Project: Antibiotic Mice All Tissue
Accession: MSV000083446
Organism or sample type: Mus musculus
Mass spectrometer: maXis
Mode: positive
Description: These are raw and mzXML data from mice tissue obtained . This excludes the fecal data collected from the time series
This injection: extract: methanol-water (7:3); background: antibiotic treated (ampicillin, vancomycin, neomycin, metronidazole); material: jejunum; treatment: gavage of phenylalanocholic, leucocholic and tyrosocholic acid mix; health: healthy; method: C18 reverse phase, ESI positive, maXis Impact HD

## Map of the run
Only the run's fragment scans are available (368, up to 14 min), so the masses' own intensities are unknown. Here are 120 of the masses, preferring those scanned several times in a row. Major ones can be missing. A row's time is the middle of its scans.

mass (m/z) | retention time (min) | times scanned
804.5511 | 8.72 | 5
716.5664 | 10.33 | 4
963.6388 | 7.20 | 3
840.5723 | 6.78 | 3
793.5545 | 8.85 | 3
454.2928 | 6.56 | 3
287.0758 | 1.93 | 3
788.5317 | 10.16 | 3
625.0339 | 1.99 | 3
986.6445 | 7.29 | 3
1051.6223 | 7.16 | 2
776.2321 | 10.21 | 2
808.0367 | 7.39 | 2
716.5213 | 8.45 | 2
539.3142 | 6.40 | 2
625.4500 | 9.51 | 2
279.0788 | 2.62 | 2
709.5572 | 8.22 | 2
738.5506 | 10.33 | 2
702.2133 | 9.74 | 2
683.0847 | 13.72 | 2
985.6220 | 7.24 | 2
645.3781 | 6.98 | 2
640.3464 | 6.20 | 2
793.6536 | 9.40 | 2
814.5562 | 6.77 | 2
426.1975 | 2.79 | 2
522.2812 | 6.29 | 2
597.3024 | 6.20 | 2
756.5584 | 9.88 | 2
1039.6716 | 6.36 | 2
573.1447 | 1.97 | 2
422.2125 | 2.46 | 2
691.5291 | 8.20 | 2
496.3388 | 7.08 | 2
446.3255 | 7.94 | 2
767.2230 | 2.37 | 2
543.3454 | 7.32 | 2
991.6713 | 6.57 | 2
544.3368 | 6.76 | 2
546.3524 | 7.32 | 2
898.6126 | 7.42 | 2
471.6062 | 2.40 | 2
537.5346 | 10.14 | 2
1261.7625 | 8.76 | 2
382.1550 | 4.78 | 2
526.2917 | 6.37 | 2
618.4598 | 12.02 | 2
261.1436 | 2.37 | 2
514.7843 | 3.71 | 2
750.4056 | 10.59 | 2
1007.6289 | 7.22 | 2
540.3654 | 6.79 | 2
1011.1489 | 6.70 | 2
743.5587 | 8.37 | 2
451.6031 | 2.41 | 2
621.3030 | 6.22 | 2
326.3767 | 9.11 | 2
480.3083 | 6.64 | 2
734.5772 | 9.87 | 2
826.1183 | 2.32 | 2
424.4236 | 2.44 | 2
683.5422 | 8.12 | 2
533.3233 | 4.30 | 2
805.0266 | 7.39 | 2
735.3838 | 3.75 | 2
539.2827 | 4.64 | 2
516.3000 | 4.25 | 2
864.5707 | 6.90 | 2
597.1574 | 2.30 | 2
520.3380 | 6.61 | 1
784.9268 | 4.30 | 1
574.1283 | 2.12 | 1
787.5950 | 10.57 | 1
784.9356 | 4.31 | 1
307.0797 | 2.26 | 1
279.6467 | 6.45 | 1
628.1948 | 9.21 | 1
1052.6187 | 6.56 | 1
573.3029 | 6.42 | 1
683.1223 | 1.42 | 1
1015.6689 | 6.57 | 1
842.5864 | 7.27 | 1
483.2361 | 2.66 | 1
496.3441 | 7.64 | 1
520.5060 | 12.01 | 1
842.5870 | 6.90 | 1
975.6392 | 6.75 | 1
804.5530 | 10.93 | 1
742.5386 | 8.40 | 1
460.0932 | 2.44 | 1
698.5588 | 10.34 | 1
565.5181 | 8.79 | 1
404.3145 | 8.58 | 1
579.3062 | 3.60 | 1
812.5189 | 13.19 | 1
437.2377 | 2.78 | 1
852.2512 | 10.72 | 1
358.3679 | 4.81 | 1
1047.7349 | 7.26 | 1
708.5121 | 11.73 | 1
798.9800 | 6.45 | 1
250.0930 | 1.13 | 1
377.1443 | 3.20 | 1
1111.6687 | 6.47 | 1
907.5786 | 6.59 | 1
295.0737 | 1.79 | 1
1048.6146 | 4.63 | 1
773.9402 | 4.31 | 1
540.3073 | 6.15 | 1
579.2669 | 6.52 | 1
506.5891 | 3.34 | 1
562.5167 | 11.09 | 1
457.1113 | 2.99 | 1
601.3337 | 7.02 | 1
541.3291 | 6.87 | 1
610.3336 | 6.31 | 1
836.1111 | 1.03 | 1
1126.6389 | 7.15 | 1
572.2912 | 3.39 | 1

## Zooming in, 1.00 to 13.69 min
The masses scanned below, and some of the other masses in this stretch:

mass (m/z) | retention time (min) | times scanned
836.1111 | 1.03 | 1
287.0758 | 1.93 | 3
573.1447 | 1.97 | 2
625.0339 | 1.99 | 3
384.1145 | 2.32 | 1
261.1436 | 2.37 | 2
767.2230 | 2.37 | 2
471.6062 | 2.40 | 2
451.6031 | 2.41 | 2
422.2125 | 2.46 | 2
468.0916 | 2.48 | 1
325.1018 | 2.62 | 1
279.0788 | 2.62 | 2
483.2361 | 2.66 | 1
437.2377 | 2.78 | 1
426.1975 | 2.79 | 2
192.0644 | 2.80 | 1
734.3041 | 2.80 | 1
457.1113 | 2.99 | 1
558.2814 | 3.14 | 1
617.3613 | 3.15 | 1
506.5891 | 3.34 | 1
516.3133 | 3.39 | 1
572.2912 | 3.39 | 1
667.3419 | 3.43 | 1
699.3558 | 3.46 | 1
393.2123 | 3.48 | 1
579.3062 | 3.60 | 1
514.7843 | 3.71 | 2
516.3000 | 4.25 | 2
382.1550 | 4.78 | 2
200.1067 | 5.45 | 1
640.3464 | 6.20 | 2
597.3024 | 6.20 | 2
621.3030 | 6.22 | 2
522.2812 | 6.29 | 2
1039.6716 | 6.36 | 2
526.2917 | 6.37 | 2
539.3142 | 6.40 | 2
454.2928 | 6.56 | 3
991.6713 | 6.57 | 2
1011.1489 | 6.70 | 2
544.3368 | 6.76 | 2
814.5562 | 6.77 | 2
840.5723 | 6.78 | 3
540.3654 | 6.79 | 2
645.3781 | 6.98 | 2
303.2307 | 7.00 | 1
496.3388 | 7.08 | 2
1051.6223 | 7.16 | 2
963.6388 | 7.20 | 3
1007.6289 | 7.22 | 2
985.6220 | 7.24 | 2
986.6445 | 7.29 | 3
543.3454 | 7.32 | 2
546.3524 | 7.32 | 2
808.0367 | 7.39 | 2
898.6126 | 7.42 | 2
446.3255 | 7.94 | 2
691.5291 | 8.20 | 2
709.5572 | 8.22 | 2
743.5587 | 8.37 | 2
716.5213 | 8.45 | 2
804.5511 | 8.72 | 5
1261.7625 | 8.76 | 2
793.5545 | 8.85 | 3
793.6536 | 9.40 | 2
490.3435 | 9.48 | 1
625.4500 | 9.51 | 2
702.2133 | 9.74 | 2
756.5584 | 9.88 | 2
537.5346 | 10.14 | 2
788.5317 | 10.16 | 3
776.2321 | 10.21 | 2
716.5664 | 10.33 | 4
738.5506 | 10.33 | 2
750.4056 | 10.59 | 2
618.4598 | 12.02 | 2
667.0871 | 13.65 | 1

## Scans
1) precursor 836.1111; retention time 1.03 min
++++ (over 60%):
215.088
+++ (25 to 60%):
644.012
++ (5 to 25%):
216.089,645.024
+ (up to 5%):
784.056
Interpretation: Tentative composition C24H37N7O18P3S+.
Peak assignments:
m/z 784.056 C23H29N7O16P3S+

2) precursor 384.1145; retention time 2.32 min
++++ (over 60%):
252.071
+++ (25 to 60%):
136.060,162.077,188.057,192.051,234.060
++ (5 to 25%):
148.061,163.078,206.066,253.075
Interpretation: [M+H]+, C14H17N5O8, O=C(O)CC(Nc1ncnc2c1ncn2C1OC(CO)C(O)C1O)C(=O)O, S-N6-succinyladenosine [level 2].
Peak assignments:
m/z 234.060 C8H12NO7+ (C6H6N4O lost)
m/z 188.057 C8H6N5O+ (C6H12O7 lost)
m/z 162.077 C7H8N5+
m/z 136.060 C4H10NO4+

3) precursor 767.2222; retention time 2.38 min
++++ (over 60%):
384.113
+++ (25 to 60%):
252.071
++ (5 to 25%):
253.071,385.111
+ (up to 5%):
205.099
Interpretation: Elutes with scan 2, and the two masses fit one molecule, C14H17N5O8, as [M+H]+ there and [2M+H]+ here. Likely S-N6-succinyladenosine, O=C(O)CC(Nc1ncnc2c1ncn2C1OC(CO)C(O)C1O)C(=O)O (C14H17N5O8, [2M+H]+). Another ion of the same compound would help confirm this.

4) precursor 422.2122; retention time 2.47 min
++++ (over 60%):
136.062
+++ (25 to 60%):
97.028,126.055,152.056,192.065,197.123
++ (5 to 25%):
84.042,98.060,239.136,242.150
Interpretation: Losses from the precursor: C6H12O6 to 242.150. Small ions: 126.055 C6H8NO2+.

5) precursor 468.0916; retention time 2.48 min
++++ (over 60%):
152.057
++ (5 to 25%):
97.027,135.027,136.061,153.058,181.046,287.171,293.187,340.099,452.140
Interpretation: C17H19N5O9P+; most likely C17H18N5O9P as [M+H]+. No structure assigned.
Peak assignments:
m/z 181.046 C4H9N2O6+
m/z 152.057 C5H6N5O+
m/z 97.027 C3H3N3O+•
Chance of each structure for C17H18N5O9P [M+H]+:
0.29 Nc1nc2c(ncn2C2OC(COP(=O)(O)Oc3ccccc3C=O)C(O)C2O)c(=O)[nH]1
0.12 Nc1nc2c(ncn2C2OC(COc3ccccc3C=O)C(OP(=O)(O)O)C2O)c(=O)[nH]1
0.59 other

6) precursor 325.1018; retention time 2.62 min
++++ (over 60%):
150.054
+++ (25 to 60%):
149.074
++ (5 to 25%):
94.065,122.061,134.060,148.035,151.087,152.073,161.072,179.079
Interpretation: Small ions: 122.061 C7H8NO+, 94.065 C6H8N+.

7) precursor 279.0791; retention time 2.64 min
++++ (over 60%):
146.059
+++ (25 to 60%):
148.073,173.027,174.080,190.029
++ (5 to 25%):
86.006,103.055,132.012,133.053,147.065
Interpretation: Likely O=C(O)C1CSC(Cc2c[nH]c3ccc(O)cc23)N1 (C13H14N2O3S, [M+H]+). Likely class: Carboxylic acids and derivatives.
Peak assignments:
m/z 173.027 C7H9O3S+ (C6H6N2 lost)
m/z 146.059 C9H8NO+ from *Cc1c[nH]c2ccc(O)cc12
m/z 133.053 C8H7NO+•
m/z 132.012 C4H6NO2S+ from *C1NC(C(=O)O)CS1
m/z 103.055 C8H7+ (C5H8N2O3S lost)
m/z 86.006 C3H4NS+ (C10H11NO3 lost)
Chance of each structure for C13H14N2O3S [M+H]+:
0.73 O=C(O)C1CSC(Cc2c[nH]c3ccc(O)cc23)N1
0.27 other

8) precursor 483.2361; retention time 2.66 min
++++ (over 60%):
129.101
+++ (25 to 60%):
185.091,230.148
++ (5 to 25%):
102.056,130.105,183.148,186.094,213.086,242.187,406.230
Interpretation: Small ions: 102.056 C4H8NO2+.

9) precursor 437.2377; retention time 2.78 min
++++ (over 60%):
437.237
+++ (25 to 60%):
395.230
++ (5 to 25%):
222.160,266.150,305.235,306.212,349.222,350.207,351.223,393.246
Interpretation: The ion is C21H33N4O6+.

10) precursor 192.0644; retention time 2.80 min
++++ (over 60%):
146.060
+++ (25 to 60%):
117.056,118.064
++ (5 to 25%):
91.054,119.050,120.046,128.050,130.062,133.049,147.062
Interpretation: Losses from the precursor: CH2O2 to 146.060, C2H2O3 to 118.064. Small ions: 118.064 C8H8N+, 91.054 C7H7+. Possible markers: 91.054 (benzyl or tropylium).

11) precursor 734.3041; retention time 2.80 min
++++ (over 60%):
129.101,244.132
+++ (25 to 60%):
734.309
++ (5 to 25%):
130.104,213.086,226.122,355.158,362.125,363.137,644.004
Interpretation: C29H48N7O13S+; most likely C29H47N7O13S as [M+H]+. No structure assigned. A better scan would help confirm this.
Peak assignments:
m/z 734.309 precursor
m/z 213.086 C9H13N2O4+

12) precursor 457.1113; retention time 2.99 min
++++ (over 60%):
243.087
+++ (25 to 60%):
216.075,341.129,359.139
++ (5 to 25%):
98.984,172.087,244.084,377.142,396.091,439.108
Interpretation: Likely flavin mononucleotide, Cc1cc2nc3c(O)nc(=O)nc-3n(CC(O)C(O)C(O)COP(=O)(O)O)c2cc1C (C17H21N4O9P, [M+H]+).
Peak assignments:
m/z 244.084 C9H15N3O3P+
m/z 98.984 H4O4P+
Chance of each structure for C17H21N4O9P [M+H]+:
0.80 flavin mononucleotide, Cc1cc2nc3c(O)nc(=O)nc-3n(CC(O)C(O)C(O)COP(=O)(O)O)c2cc1C
0.03 Cc1cc2nc3c(=O)[nH]c(=O)nc-3n(CC(O)C(OP(=O)(O)O)C(O)CO)c2cc1C
0.17 other

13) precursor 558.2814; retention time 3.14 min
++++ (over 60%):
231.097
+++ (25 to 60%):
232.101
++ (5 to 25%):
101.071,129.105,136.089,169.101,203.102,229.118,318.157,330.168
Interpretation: Small ions: 169.101 C13H13+, 101.071 C4H9N2O+.

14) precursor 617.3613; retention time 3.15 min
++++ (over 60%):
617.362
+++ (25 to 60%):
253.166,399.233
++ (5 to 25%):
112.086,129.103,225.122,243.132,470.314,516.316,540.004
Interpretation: Tentative composition C26H49N8O9+.
Peak assignments:
m/z 617.362 precursor
m/z 253.166 C12H21N4O2+
m/z 112.086 C5H10N3+

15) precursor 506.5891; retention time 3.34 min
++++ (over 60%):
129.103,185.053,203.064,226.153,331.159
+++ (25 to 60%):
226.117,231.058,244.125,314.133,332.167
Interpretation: Small ions: 129.103 C6H13N2O+.

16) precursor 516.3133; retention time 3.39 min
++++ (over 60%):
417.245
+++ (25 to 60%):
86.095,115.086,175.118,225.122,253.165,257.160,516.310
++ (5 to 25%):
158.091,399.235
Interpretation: C22H42N7O7+; most likely C22H41N7O7 as [M+H]+. No structure assigned. A better scan would help confirm this.
Peak assignments:
m/z 516.310 precursor
m/z 417.245 C17H33N6O6+ (C5H9NO lost)
m/z 257.160 C11H21N4O3+
m/z 115.086 C5H11N2O+

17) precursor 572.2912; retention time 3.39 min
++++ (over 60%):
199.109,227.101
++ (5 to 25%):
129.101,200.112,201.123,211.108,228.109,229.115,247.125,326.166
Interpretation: Tentative composition C25H42N5O10+.
Peak assignments:
m/z 326.166 C10H24N5O7+
m/z 229.115 C5H17N4O6+
m/z 211.108 C10H15N2O3+
m/z 201.123 C9H17N2O3+
m/z 199.109 C9H15N2O3+

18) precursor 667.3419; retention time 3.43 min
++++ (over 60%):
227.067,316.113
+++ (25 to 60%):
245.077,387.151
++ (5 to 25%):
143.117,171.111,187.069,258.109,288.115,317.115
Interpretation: Unknown.

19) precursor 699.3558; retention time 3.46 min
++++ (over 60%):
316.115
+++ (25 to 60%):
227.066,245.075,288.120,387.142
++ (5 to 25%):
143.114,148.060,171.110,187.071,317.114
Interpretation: Formula only (level 4): C38H44F2N8O3, [M+H]+.
Peak assignments:
m/z 245.075 C18H10F+
m/z 187.071 C5H9N5O3+•

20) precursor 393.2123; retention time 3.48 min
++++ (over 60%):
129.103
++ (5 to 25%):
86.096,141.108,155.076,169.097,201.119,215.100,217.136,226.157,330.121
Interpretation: Small ions: 129.103 C6H13N2O+, 86.096 C5H12N+.

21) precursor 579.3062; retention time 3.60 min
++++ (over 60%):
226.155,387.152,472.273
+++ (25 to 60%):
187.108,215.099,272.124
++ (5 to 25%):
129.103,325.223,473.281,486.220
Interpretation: Small ions: 129.103 C6H13N2O+.

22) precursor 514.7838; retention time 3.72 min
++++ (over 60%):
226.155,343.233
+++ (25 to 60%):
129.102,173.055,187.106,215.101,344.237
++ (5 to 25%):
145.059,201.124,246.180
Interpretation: Small ions: 173.055 C6H9N2O4+, 129.102 C6H13N2O+.

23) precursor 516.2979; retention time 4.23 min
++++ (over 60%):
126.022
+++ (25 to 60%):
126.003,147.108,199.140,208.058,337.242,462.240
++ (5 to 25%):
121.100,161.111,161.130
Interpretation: The ion is C26H46NO7S+. Likely class: Steroids and steroid derivatives.
Peak assignments:
m/z 337.242 C17H37O4S+ (C9H9NO3 lost)
m/z 126.022 C2H8NO3S+
m/z 126.003 CH4NO6+
m/z 121.100 C9H13+
Chance of each structure for C26H45NO7S [M+H]+:
0.07 CC(CCC(=O)NCCS(=O)(=O)O)C1CCC2C3(O)CCC4CC(O)CCC4(C)C3CC(O)C12C
0.06 CC(CCC(=O)NCCS(=O)(=O)O)C1CCC2C3CC(O)C4CC(O)CCC4(C)C3CC(O)C12C
0.04 taurohyocholic acid, CC(CCC(=O)NCCS(=O)(=O)O)C1CCC2C3C(O)C(O)C4CC(O)CCC4(C)C3CCC12C
0.83 other

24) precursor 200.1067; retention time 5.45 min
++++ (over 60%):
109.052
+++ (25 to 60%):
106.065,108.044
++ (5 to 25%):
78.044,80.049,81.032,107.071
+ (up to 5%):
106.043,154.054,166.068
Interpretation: C13H14NO+; most likely C13H13NO as [M+H]+. No structure assigned. Likely class: Benzene and substituted derivatives.
Peak assignments:
m/z 109.052 C6H7NO+•
m/z 108.044 C6H6NO+ (C7H8 lost)
m/z 106.065 C7H8N+ (C6H6O lost)
m/z 80.049 C5H6N+ (C8H8O lost)

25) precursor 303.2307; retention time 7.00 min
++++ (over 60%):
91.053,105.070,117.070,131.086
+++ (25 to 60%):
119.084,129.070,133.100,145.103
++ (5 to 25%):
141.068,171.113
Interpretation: The ion is C20H31O2+. Likely class: Steroids and steroid derivatives.
Peak assignments:
m/z 131.086 C10H11+ (C10H20O2 lost)
m/z 129.070 C10H9+ (C10H22O2 lost)
m/z 119.084 C9H11+ (C11H20O2 lost)
m/z 117.070 C9H9+ (C11H22O2 lost)
m/z 105.070 C8H9+ (C12H22O2 lost)
m/z 91.053 C7H7+
Chance of each structure for C20H30O2 [M+H]+:
0.07 Methyl-1-testosterone, CC12C=CC(=O)CC1CCC1C2CCC2(C)C1CCC2(C)O
0.04 Stenbolone, CC1=CC2(C)C(CCC3C2CCC2(C)C(O)CCC32)CC1=O
0.03 Norethandrolone, CCC1(O)CCC2C3CCC4=CC(=O)CCC4C3CCC21C
0.86 other

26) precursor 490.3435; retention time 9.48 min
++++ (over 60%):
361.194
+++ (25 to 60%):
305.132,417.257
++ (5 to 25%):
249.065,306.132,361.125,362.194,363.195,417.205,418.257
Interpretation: The ion is C29H49NO3P+. Another ion of the same compound would help confirm this.
Peak assignments:
m/z 417.257 C25H38O3P+ (C4H11N lost)
m/z 361.194 C21H30O3P+ (C8H19N lost)

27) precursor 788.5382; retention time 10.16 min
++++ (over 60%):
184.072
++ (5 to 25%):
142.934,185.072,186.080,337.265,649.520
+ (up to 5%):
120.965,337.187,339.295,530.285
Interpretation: The ion is C42H79NO10P+.
Peak assignments:
m/z 530.285 C26H45NO8P+

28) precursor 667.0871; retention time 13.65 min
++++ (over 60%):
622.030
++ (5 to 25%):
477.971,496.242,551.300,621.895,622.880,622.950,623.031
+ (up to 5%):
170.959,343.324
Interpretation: Losses from the precursor: C2H7N to 622.030.

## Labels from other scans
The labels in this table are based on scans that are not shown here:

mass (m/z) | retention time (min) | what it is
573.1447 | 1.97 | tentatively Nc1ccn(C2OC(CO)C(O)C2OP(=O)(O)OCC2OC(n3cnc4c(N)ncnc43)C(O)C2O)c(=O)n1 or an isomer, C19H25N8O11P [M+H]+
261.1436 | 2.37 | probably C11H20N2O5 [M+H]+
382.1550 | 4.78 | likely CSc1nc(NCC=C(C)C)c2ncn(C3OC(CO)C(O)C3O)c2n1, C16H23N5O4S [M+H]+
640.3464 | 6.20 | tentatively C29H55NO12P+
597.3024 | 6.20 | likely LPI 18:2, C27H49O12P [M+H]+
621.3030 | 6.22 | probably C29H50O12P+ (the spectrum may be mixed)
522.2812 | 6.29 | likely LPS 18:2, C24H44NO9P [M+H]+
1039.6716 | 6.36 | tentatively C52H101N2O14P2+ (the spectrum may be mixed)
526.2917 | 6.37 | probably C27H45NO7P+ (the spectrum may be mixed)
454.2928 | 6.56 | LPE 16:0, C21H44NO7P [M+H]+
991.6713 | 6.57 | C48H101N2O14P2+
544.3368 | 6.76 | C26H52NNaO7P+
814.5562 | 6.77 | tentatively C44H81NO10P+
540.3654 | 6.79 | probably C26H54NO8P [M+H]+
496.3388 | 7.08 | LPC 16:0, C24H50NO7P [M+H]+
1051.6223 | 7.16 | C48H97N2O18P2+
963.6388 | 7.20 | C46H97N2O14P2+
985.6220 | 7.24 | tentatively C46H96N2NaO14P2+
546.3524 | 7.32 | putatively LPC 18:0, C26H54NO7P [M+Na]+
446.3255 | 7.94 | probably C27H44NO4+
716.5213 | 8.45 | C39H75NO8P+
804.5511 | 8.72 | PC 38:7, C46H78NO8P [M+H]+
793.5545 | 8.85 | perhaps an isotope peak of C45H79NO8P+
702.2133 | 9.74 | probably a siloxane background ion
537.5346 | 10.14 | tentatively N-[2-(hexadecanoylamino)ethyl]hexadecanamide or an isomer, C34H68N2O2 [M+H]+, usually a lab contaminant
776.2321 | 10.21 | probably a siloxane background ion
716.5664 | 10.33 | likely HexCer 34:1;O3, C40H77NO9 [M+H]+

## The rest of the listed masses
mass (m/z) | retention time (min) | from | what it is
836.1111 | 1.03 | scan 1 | tentatively C24H37N7O18P3S+
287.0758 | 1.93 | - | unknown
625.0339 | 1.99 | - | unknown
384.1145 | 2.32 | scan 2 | putatively S-N6-succinyladenosine, C14H17N5O8 [M+H]+
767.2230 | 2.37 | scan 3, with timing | probably [2M+H]+ of the molecule that gives 384.1145 (putatively S-N6-succinyladenosine)
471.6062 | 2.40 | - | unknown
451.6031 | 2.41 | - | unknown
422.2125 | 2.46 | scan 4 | unknown
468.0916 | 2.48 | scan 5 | probably C17H18N5O9P [M+H]+
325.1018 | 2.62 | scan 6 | unknown
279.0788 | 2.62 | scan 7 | likely O=C(O)C1CSC(Cc2c[nH]c3ccc(O)cc23)N1, C13H14N2O3S [M+H]+
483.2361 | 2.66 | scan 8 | unknown
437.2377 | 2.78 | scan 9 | probably C21H33N4O6+
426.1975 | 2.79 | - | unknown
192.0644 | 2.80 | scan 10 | unknown
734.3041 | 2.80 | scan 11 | probably C29H47N7O13S [M+H]+
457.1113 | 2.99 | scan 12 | likely flavin mononucleotide, C17H21N4O9P [M+H]+
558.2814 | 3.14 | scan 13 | unknown
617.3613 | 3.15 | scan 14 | tentatively C26H49N8O9+
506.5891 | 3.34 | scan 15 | unknown
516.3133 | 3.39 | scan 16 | probably C22H41N7O7 [M+H]+
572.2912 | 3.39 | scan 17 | tentatively C25H42N5O10+
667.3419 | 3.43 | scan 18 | unknown
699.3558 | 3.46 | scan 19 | probably C38H44F2N8O3 [M+H]+
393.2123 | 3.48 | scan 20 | unknown
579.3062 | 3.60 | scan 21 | unknown
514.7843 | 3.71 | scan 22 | unknown
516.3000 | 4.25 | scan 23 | C26H46NO7S+
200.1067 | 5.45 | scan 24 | probably C13H13NO [M+H]+
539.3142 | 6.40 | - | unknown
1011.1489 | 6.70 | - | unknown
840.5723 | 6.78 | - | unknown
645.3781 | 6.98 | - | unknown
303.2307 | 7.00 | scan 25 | C20H31O2+
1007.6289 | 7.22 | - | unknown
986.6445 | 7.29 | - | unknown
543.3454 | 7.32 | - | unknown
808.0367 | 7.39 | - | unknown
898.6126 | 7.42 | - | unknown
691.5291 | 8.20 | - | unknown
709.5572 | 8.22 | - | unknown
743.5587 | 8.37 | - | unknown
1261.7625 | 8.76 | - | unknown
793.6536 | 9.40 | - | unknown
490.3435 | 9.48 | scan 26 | probably C29H49NO3P+
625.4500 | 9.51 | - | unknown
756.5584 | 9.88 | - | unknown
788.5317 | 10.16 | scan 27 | C42H79NO10P+
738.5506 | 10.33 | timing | probably [M+Na]+ of the molecule that gives 716.5664 (likely HexCer 34:1;O3)
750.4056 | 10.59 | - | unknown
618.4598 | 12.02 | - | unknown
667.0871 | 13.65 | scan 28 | unknown

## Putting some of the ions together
- At 2.32 min, 2 masses probably come from one molecule, putatively S-N6-succinyladenosine (C14H17N5O8): 384.1145 [M+H]+ and 767.2230 [2M+H]+.
- At 10.33 min, 2 masses probably come from one molecule, likely HexCer 34:1;O3 (C40H77NO9): 716.5664 [M+H]+ and 738.5506 [M+Na]+.